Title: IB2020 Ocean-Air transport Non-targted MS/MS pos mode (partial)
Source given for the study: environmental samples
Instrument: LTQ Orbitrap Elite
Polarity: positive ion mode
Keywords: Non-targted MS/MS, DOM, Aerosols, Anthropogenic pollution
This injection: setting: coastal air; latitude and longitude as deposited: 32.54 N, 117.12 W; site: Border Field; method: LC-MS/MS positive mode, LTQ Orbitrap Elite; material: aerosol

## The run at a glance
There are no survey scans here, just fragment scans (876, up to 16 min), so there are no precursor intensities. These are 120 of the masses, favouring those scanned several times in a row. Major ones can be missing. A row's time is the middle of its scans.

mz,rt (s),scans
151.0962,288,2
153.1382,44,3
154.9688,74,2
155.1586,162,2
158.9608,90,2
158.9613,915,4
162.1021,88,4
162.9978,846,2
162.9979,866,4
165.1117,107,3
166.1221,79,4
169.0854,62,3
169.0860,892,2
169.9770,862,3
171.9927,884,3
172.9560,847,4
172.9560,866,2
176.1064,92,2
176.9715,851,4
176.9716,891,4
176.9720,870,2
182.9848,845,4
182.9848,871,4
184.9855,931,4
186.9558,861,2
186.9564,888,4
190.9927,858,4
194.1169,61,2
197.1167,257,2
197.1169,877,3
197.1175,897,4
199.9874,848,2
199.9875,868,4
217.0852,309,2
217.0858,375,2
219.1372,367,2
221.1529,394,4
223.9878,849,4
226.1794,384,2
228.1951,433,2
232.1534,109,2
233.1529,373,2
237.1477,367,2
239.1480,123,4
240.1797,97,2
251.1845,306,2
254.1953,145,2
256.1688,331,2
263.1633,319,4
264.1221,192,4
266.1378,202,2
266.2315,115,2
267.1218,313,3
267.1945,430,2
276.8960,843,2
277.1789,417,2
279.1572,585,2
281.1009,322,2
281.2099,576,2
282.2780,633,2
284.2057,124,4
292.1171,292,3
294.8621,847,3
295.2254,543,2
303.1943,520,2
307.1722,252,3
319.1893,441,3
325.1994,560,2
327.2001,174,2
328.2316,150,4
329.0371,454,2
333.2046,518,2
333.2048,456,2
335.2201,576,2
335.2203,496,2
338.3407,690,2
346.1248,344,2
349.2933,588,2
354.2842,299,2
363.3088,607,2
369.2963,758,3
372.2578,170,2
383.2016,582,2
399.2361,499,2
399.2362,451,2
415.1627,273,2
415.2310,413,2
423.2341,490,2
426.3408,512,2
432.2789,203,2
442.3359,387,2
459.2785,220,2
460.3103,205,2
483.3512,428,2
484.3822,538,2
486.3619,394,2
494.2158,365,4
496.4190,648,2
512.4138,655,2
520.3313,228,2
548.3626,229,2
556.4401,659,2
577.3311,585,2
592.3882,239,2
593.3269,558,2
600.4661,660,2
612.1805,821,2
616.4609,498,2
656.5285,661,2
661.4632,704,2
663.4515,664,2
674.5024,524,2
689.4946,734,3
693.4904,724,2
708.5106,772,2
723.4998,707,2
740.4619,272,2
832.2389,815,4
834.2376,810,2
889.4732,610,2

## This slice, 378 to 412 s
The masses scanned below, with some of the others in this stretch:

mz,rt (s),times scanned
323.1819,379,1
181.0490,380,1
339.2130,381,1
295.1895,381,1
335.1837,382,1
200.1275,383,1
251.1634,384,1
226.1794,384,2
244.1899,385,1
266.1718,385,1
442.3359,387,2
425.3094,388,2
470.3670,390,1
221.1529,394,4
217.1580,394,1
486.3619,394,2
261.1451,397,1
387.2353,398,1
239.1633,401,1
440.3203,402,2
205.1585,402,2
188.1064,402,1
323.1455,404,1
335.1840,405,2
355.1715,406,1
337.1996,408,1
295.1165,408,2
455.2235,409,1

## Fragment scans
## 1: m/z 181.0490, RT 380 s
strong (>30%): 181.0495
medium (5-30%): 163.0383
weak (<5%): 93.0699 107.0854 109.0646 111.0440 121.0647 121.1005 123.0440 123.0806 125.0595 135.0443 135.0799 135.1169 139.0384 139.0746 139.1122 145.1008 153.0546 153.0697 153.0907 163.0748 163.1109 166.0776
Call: Likely formula C9H8O4 ([M+H]+, ion C9H9O4+).

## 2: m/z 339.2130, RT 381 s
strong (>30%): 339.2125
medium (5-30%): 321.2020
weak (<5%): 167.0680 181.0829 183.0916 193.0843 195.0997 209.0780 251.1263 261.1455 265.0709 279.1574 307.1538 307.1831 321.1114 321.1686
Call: Precursor loses H2O to 321.2020. No confident formula. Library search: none.

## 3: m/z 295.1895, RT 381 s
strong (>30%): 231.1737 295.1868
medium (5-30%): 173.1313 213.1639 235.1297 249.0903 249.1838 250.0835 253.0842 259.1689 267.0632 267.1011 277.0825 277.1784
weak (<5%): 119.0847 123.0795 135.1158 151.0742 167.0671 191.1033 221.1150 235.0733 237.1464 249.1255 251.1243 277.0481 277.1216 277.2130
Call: Precursor loses H2O to 277.1784, 2 H2O to 259.1689, CH2O2 to 249.1838, CH2O2 + H2O to 231.1737. Small ions: 173.1313 C13H17+, 135.1158 C10H15+, 123.0795 C8H11O+, 119.0847 C9H11+. No confident formula. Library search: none.

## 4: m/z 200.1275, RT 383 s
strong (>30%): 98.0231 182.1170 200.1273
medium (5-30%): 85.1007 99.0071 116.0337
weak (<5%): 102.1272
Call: Likely formula C10H17NO3 ([M+H]+, ion C10H18NO3+). Confidence 0.98. Class: Fatty Acyls.
Structure candidates for C10H17NO3 [M+H]+, most likely first:
4-(hexylamino)-4-oxobut-2-enoic acid, CCCCCCNC(=O)C=CC(=O)O 0.13
4-(2-ethylbutylamino)-4-oxobut-2-enoic acid, CCC(CC)CNC(=O)C=CC(=O)O 0.03
none of these 0.84
Annotated peaks:
200.1273 precursor
182.1170 C10H16NO2+ (loss of H2O)
116.0337 C4H6NO3+ (loss of C6H12)
102.1272 C6H16N+ (loss of C4H2O3)
99.0071 C4H3O3+
98.0231 C4H4NO2+
85.1007 C6H13+

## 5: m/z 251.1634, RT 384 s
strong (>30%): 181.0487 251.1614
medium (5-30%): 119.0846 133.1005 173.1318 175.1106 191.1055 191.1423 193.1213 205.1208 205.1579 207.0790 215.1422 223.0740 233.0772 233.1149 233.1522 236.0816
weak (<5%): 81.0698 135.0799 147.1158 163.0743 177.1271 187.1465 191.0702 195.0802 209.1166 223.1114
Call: Precursor loses H2O to 233.1522, 2 H2O to 215.1422, CH2O2 to 205.1579, C2H4O2 to 191.1423. Small ions: 173.1318 C13H17+, 147.1158 C11H15+, 135.0799 C9H11O+, 133.1005 C10H13+, 119.0846 C9H11+, 81.0698 C6H9+. No confident formula. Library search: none.

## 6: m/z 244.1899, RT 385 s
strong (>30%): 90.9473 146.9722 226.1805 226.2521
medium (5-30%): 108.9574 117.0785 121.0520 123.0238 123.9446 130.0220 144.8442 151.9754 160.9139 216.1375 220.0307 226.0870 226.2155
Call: The ion is C13H26NO3+. A better scan would help confirm this.

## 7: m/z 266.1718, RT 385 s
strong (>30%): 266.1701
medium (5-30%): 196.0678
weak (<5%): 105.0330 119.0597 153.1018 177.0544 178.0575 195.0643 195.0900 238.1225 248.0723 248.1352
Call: Best ion formula, uncertain: C13H25NNaO3+. This ion alone may not settle the call.

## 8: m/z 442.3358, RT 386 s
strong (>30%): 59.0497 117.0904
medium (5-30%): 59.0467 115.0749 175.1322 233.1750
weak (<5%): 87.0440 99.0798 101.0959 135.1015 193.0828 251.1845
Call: [M+NH4]+ of C21H44O8; best candidate, uncertain: PPG (7), CC(O)COC(C)COC(C)COC(C)COC(C)COC(C)COC(C)CO. Confidence 0.50. Class: Organooxygen compounds.
Structure candidates for C21H44O8 [M+NH4]+, most likely first:
PPG (7), CC(O)COC(C)COC(C)COC(C)COC(C)COC(C)COC(C)CO 0.50
CC(O)COCC(C)OCC(C)OCC(C)OCC(C)OCC(C)OCC(C)O 0.06
none of these 0.44
Annotated peaks:
175.1322 C9H19O3+
117.0904 C6H13O2+
115.0749 C6H11O2+
99.0798 C6H11O+
59.0497 C3H7O+

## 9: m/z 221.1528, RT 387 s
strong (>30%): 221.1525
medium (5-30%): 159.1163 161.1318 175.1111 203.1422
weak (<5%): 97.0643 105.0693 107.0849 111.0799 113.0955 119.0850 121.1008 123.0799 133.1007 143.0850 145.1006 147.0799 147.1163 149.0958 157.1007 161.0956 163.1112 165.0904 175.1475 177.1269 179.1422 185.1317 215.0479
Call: The ion is C14H21O2+. Confidence 0.99.
Annotated peaks:
221.1525 precursor
203.1422 C14H19O+ (loss of H2O)
185.1317 C14H17+ (loss of 2 H2O)
179.1422 C12H19O+ (loss of C2H2O)
177.1269 C12H17O+ (loss of C2H4O)
175.1475 C13H19+ (loss of CH2O2)
175.1111 C12H15O+ (loss of C2H6O)
165.0904 C10H13O2+ (loss of C4H8)
163.1112 C11H15O+ (loss of C3H6O)
161.1318 C12H17+ (loss of C2H4O2)
161.0956 C11H13O+ (loss of C3H8O)
159.1163 C12H15+ (loss of C2H6O2)
157.1007 C12H13+
149.0958 C10H13O+ (loss of C4H8O)
147.1163 C11H15+ (loss of C3H6O2)
147.0799 C10H11O+ (loss of C4H10O)
145.1006 C11H13+ (loss of C3H8O2)
143.0850 C11H11+
133.1007 C10H13+ (loss of C4H8O2)
123.0799 C8H11O+ (loss of C6H10O)
121.1008 C9H13+
119.0850 C9H11+
113.0955 C7H13O+
111.0799 C7H11O+
107.0849 C8H11+
105.0693 C8H9+
97.0643 C6H9O+

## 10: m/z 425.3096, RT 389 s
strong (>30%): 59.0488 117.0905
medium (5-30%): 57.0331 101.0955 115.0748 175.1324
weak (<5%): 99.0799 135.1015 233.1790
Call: Appears at about the same time as scan 8, and together they fit one molecule, C21H44O8, as [M+NH4]+ there and [M+H]+ here. Putatively PPG (7) (C21H44O8, [M+H]+): CC(O)COC(C)COC(C)COC(C)COC(C)COC(C)COC(C)CO. Class: Organic oxygen compounds > Organooxygen compounds.
Annotated peaks:
175.1324 C9H19O3+
117.0905 C6H13O2+
115.0748 C6H11O2+
99.0799 C6H11O+
59.0488 C3H7O+
57.0331 C3H5O+

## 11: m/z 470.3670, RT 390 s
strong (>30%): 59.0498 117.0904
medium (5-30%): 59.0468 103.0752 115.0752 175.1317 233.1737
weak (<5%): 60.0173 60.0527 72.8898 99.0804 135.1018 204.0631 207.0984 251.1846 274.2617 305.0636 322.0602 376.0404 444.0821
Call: Likely formula C23H48O8 ([M+NH4]+, ion C23H52NO8+). Confidence 0.91. Class: Organooxygen compounds. A better scan would help confirm this.
Structure candidates for C23H48O8 [M+NH4]+, most likely first:
CCOCC(C)OCC(C)OCC(C)OCC(C)OCC(C)OCC(C)OCC(C)O 0.17
CCOC(C)COC(C)COC(C)COC(C)COC(C)COC(C)COC(C)CO 0.16
none of these 0.67
Annotated peaks:
233.1737 C12H25O4+
175.1317 C9H19O3+
135.1018 C6H15O3+
117.0904 C6H13O2+
115.0752 C6H11O2+
103.0752 C5H11O2+
99.0804 C6H11O+
59.0498 C3H7O+

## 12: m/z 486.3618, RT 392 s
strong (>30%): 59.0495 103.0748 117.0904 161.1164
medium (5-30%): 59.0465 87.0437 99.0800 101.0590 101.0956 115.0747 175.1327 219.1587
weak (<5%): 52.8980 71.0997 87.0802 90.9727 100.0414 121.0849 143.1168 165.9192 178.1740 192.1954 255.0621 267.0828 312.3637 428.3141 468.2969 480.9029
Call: Likely formula C23H48O9 ([M+NH4]+, ion C23H52NO9+). Confidence 0.99. Class: Organooxygen compounds.
Annotated peaks:
219.1587 C11H23O4+
175.1327 C9H19O3+
161.1164 C8H17O3+
117.0904 C6H13O2+
115.0747 C6H11O2+
103.0748 C5H11O2+
101.0956 C6H13O+
101.0590 C5H9O2+
99.0800 C6H11O+
87.0437 C4H7O2+
59.0495 C3H7O+

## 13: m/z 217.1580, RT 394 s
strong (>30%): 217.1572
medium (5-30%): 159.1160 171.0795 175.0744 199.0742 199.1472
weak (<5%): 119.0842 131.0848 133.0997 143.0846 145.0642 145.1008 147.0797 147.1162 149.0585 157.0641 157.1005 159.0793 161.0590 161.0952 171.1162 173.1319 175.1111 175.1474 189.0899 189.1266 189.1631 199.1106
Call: The ion is C15H21O+. Confidence 1.00.
Annotated peaks:
217.1572 precursor
199.1472 C15H19+ (loss of H2O)
189.1631 C14H21+ (loss of CO)
189.1266 C13H17O+ (loss of C2H4)
175.1474 C13H19+ (loss of C2H2O)
175.1111 C12H15O+ (loss of C3H6)
173.1319 C13H17+ (loss of C2H4O)
171.1162 C13H15+ (loss of C2H6O)
161.0952 C11H13O+ (loss of C4H8)
159.1160 C12H15+ (loss of C3H6O)
159.0793 C11H11O+ (loss of C4H10)
157.1005 C12H13+ (loss of C3H8O)
147.1162 C11H15+ (loss of C4H6O)
147.0797 C10H11O+ (loss of C5H10)
145.1008 C11H13+ (loss of C4H8O)
145.0642 C10H9O+ (loss of C5H12)
143.0846 C11H11+ (loss of C4H10O)
133.0997 C10H13+ (loss of C5H8O)
131.0848 C10H11+ (loss of C5H10O)
119.0842 C9H11+ (loss of C6H10O)

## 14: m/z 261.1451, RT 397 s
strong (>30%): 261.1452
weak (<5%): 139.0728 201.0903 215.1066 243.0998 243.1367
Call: The ion is C14H22NaO3+. This ion alone may not settle the call.

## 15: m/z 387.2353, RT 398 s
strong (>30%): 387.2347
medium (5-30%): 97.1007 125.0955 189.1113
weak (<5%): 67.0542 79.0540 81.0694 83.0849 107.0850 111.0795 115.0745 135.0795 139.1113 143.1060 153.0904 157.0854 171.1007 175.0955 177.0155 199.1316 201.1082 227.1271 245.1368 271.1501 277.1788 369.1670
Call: The ion is C20H35O7+. Confidence 1.00.
Annotated peaks:
387.2347 precursor
277.1788 C17H25O3+
245.1368 C12H21O5+
227.1271 C12H19O4+
199.1316 C11H19O3+
189.1113 C9H17O4+
175.0955 C8H15O4+
171.1007 C9H15O3+
157.0854 C8H13O3+
153.0904 C9H13O2+
143.1060 C8H15O2+
139.1113 C9H15O+
135.0795 C9H11O+
125.0955 C8H13O+
111.0795 C7H11O+
107.0850 C8H11+
97.1007 C7H13+
83.0849 C6H11+
81.0694 C6H9+
79.0540 C6H7+

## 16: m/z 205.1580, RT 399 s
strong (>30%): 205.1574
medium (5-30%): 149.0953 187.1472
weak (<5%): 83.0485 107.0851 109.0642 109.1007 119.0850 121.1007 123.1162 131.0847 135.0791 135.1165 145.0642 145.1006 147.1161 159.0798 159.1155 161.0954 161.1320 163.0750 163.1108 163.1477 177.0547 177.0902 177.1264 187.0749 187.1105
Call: The ion is C14H21O+. Confidence 1.00.
Annotated peaks:
205.1574 precursor
187.1472 C14H19+ (loss of H2O)
177.1264 C12H17O+ (loss of C2H4)
163.1477 C12H19+ (loss of C2H2O)
163.1108 C11H15O+ (loss of C3H6)
161.1320 C12H17+ (loss of C2H4O)
161.0954 C11H13O+ (loss of C3H8)
159.1155 C12H15+ (loss of C2H6O)
149.0953 C10H13O+ (loss of C4H8)
147.1161 C11H15+ (loss of C3H6O)
145.1006 C11H13+ (loss of C3H8O)
135.1165 C10H15+ (loss of C4H6O)
135.0791 C9H11O+ (loss of C5H10)
131.0847 C10H11+ (loss of C4H10O)
123.1162 C9H15+ (loss of C5H6O)
121.1007 C9H13+ (loss of C5H8O)
119.0850 C9H11+ (loss of C5H10O)
109.1007 C8H13+ (loss of C6H8O)
109.0642 C7H9O+ (loss of C7H12)
107.0851 C8H11+ (loss of C6H10O)
83.0485 C5H7O+

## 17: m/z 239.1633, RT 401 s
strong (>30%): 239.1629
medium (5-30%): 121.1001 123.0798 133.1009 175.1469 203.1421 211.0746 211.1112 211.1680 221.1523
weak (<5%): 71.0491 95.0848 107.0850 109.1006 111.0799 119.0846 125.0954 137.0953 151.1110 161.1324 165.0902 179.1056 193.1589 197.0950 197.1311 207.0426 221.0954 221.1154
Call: Likely formula C14H22O3 ([M+H]+, ion C14H23O3+). Confidence 0.78.
Annotated peaks:
239.1629 precursor
221.1523 C14H21O2+ (loss of H2O)
211.1680 C13H23O2+ (loss of CO)
203.1421 C14H19O+ (loss of 2 H2O)
179.1056 C11H15O2+ (loss of C3H8O)
175.1469 C13H19+ (loss of CH2O2 + H2O)
165.0902 C10H13O2+ (loss of C4H10O)
161.1324 C12H17+ (loss of C2H6O3)
151.1110 C10H15O+ (loss of C4H8O2)
137.0953 C9H13O+
133.1009 C10H13+
125.0954 C8H13O+
123.0798 C8H11O+
121.1001 C9H13+
119.0846 C9H11+
111.0799 C7H11O+
109.1006 C8H13+
107.0850 C8H11+
95.0848 C7H11+
71.0491 C4H7O+

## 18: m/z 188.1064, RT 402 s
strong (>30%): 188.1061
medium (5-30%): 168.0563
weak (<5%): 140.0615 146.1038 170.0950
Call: Best ion formula, uncertain: C12H14NO+.

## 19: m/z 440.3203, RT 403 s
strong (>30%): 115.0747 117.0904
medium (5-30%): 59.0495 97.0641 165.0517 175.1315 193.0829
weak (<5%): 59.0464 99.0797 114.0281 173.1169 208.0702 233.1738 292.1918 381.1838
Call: Likely formula C21H42O8 ([M+NH4]+, ion C21H46NO8+). Confidence 0.94. Class: Organooxygen compounds.
Structure candidates for C21H42O8 [M+NH4]+, most likely first:
CC(O)COC(C)COC(C)COC(C)COC(C)COC(C)COCC1CO1 (in silico) 0.11
CC(CO)OCC(C)OCC(C)OCC(C)OCC(C)OCC(C)OCC1CO1 (in silico) 0.04
none of these 0.85
Annotated peaks:
233.1738 C12H25O4+
175.1315 C9H19O3+
173.1169 C9H17O3+
117.0904 C6H13O2+
115.0747 C6H11O2+
97.0641 C6H9O+
59.0495 C3H7O+

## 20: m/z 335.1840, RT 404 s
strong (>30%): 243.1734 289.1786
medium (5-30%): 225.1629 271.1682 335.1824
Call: Likely formula C19H26O5 ([M+H]+, ion C19H27O5+). Confidence 0.86.
Annotated peaks:
335.1824 precursor
289.1786 C18H25O3+ (loss of CH2O2)
271.1682 C18H23O2+ (loss of CH2O2 + H2O)
243.1734 C17H23O+ (loss of C2H4O4)
225.1629 C17H21+

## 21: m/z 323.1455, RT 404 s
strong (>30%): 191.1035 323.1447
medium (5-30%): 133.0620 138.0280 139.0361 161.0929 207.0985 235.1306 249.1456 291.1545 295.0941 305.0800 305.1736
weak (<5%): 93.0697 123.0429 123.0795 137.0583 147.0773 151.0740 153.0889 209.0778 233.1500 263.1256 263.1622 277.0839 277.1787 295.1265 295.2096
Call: Likely formula C15H24O6 ([M+Na]+, ion C15H24NaO6+). Confidence 0.84.
Annotated peaks:
323.1447 precursor
249.1456 C13H22NaO3+ (loss of C2H2O3)
207.0985 C10H16NaO3+
191.1035 C10H16NaO2+
161.0929 C9H14NaO+
139.0361 C5H8NaO3+
133.0620 C7H10NaO+

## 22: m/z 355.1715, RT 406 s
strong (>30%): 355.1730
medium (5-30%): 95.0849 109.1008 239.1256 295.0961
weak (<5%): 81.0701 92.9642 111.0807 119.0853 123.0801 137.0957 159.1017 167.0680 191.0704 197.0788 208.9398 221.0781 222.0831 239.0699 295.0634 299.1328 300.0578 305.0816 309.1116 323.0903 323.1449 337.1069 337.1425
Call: Precursor loses CH4O to 323.1449. Small ions: 137.0957 C9H13O+, 123.0801 C8H11O+, 119.0853 C9H11+, 109.1008 C8H13+, 95.0849 C7H11+. No confident formula. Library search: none.

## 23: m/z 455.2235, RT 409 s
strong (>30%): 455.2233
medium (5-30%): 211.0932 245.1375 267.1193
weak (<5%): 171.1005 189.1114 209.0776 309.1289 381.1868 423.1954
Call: Best ion formula, uncertain: C21H36NaO9+.
Annotated peaks:
455.2233 precursor
381.1868 C18H30NaO7+ (loss of C3H6O2)
267.1193 C12H20NaO5+
245.1375 C12H21O5+
211.0932 C9H16NaO4+
189.1114 C9H17O4+

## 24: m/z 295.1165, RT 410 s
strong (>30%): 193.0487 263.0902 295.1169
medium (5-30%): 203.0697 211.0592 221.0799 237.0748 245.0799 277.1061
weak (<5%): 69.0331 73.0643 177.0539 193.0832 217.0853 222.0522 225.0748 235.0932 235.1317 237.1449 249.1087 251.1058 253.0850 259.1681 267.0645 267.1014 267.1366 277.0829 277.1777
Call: Likely formula C15H18O6 ([M+H]+, ion C15H19O6+). Confidence 0.86.
Structure candidates for C15H18O6 [M+H]+, most likely first:
Erinaceolactone G, COC(=O)CC(C)Cc1c(OC)cc2c(c1O)COC2=O 0.18
COc1cc(O)c2c(c1)C1OC(C)(OC)CC1(O)CC2=O 0.03
none of these 0.79
Annotated peaks:
295.1169 precursor
277.1061 C15H17O5+ (loss of H2O)
263.0902 C14H15O5+ (loss of CH4O)
245.0799 C14H13O4+
237.0748 C12H13O5+ (loss of C3H6O)
221.0799 C12H13O4+ (loss of C3H6O2)
211.0592 C10H11O5+ (loss of C5H8O)
203.0697 C12H11O3+ (loss of C3H8O3)
193.0487 C10H9O4+
69.0331 C4H5O+

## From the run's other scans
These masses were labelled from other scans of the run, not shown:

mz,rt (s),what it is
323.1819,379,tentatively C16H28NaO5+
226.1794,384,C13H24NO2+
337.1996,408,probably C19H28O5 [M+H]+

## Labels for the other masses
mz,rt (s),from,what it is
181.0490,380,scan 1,probably C9H8O4 [M+H]+
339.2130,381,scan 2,unassigned
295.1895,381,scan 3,unassigned
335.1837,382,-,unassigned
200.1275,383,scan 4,probably C10H17NO3 [M+H]+
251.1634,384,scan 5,unassigned
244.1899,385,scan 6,probably C13H26NO3+
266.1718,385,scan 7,tentatively C13H25NNaO3+
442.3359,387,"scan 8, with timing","probably [M+NH4]+ of the molecule that gives 425.3094 (putatively PPG (7)), usually a lab contaminant"
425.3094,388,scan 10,"putatively PPG (7), C21H44O8 [M+H]+, usually a lab contaminant"
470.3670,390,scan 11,probably C23H48O8 [M+NH4]+
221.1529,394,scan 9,C14H21O2+
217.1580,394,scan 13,C15H21O+
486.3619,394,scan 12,probably C23H48O9 [M+NH4]+
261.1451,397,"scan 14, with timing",probably [M+Na]+ of the molecule that gives 239.1633 (C14H22O3)
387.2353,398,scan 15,C20H35O7+
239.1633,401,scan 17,probably C14H22O3 [M+H]+
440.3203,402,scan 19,probably C21H42O8 [M+NH4]+
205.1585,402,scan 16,C14H21O+
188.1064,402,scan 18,tentatively C12H14NO+
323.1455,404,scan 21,probably C15H24O6 [M+Na]+
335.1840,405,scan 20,probably C19H26O5 [M+H]+
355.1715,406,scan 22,unassigned
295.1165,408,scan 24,probably C15H18O6 [M+H]+
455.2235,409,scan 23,tentatively C21H36NaO9+

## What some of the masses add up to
- At 388 s, 2 masses probably come from one molecule, putatively PPG (7) (C21H44O8), usually a lab contaminant: 425.3094 [M+H]+ and 442.3359 [M+NH4]+.
- At 401 s, 2 masses probably come from one molecule, C14H22O3: 239.1633 [M+H]+ and 261.1451 [M+Na]+.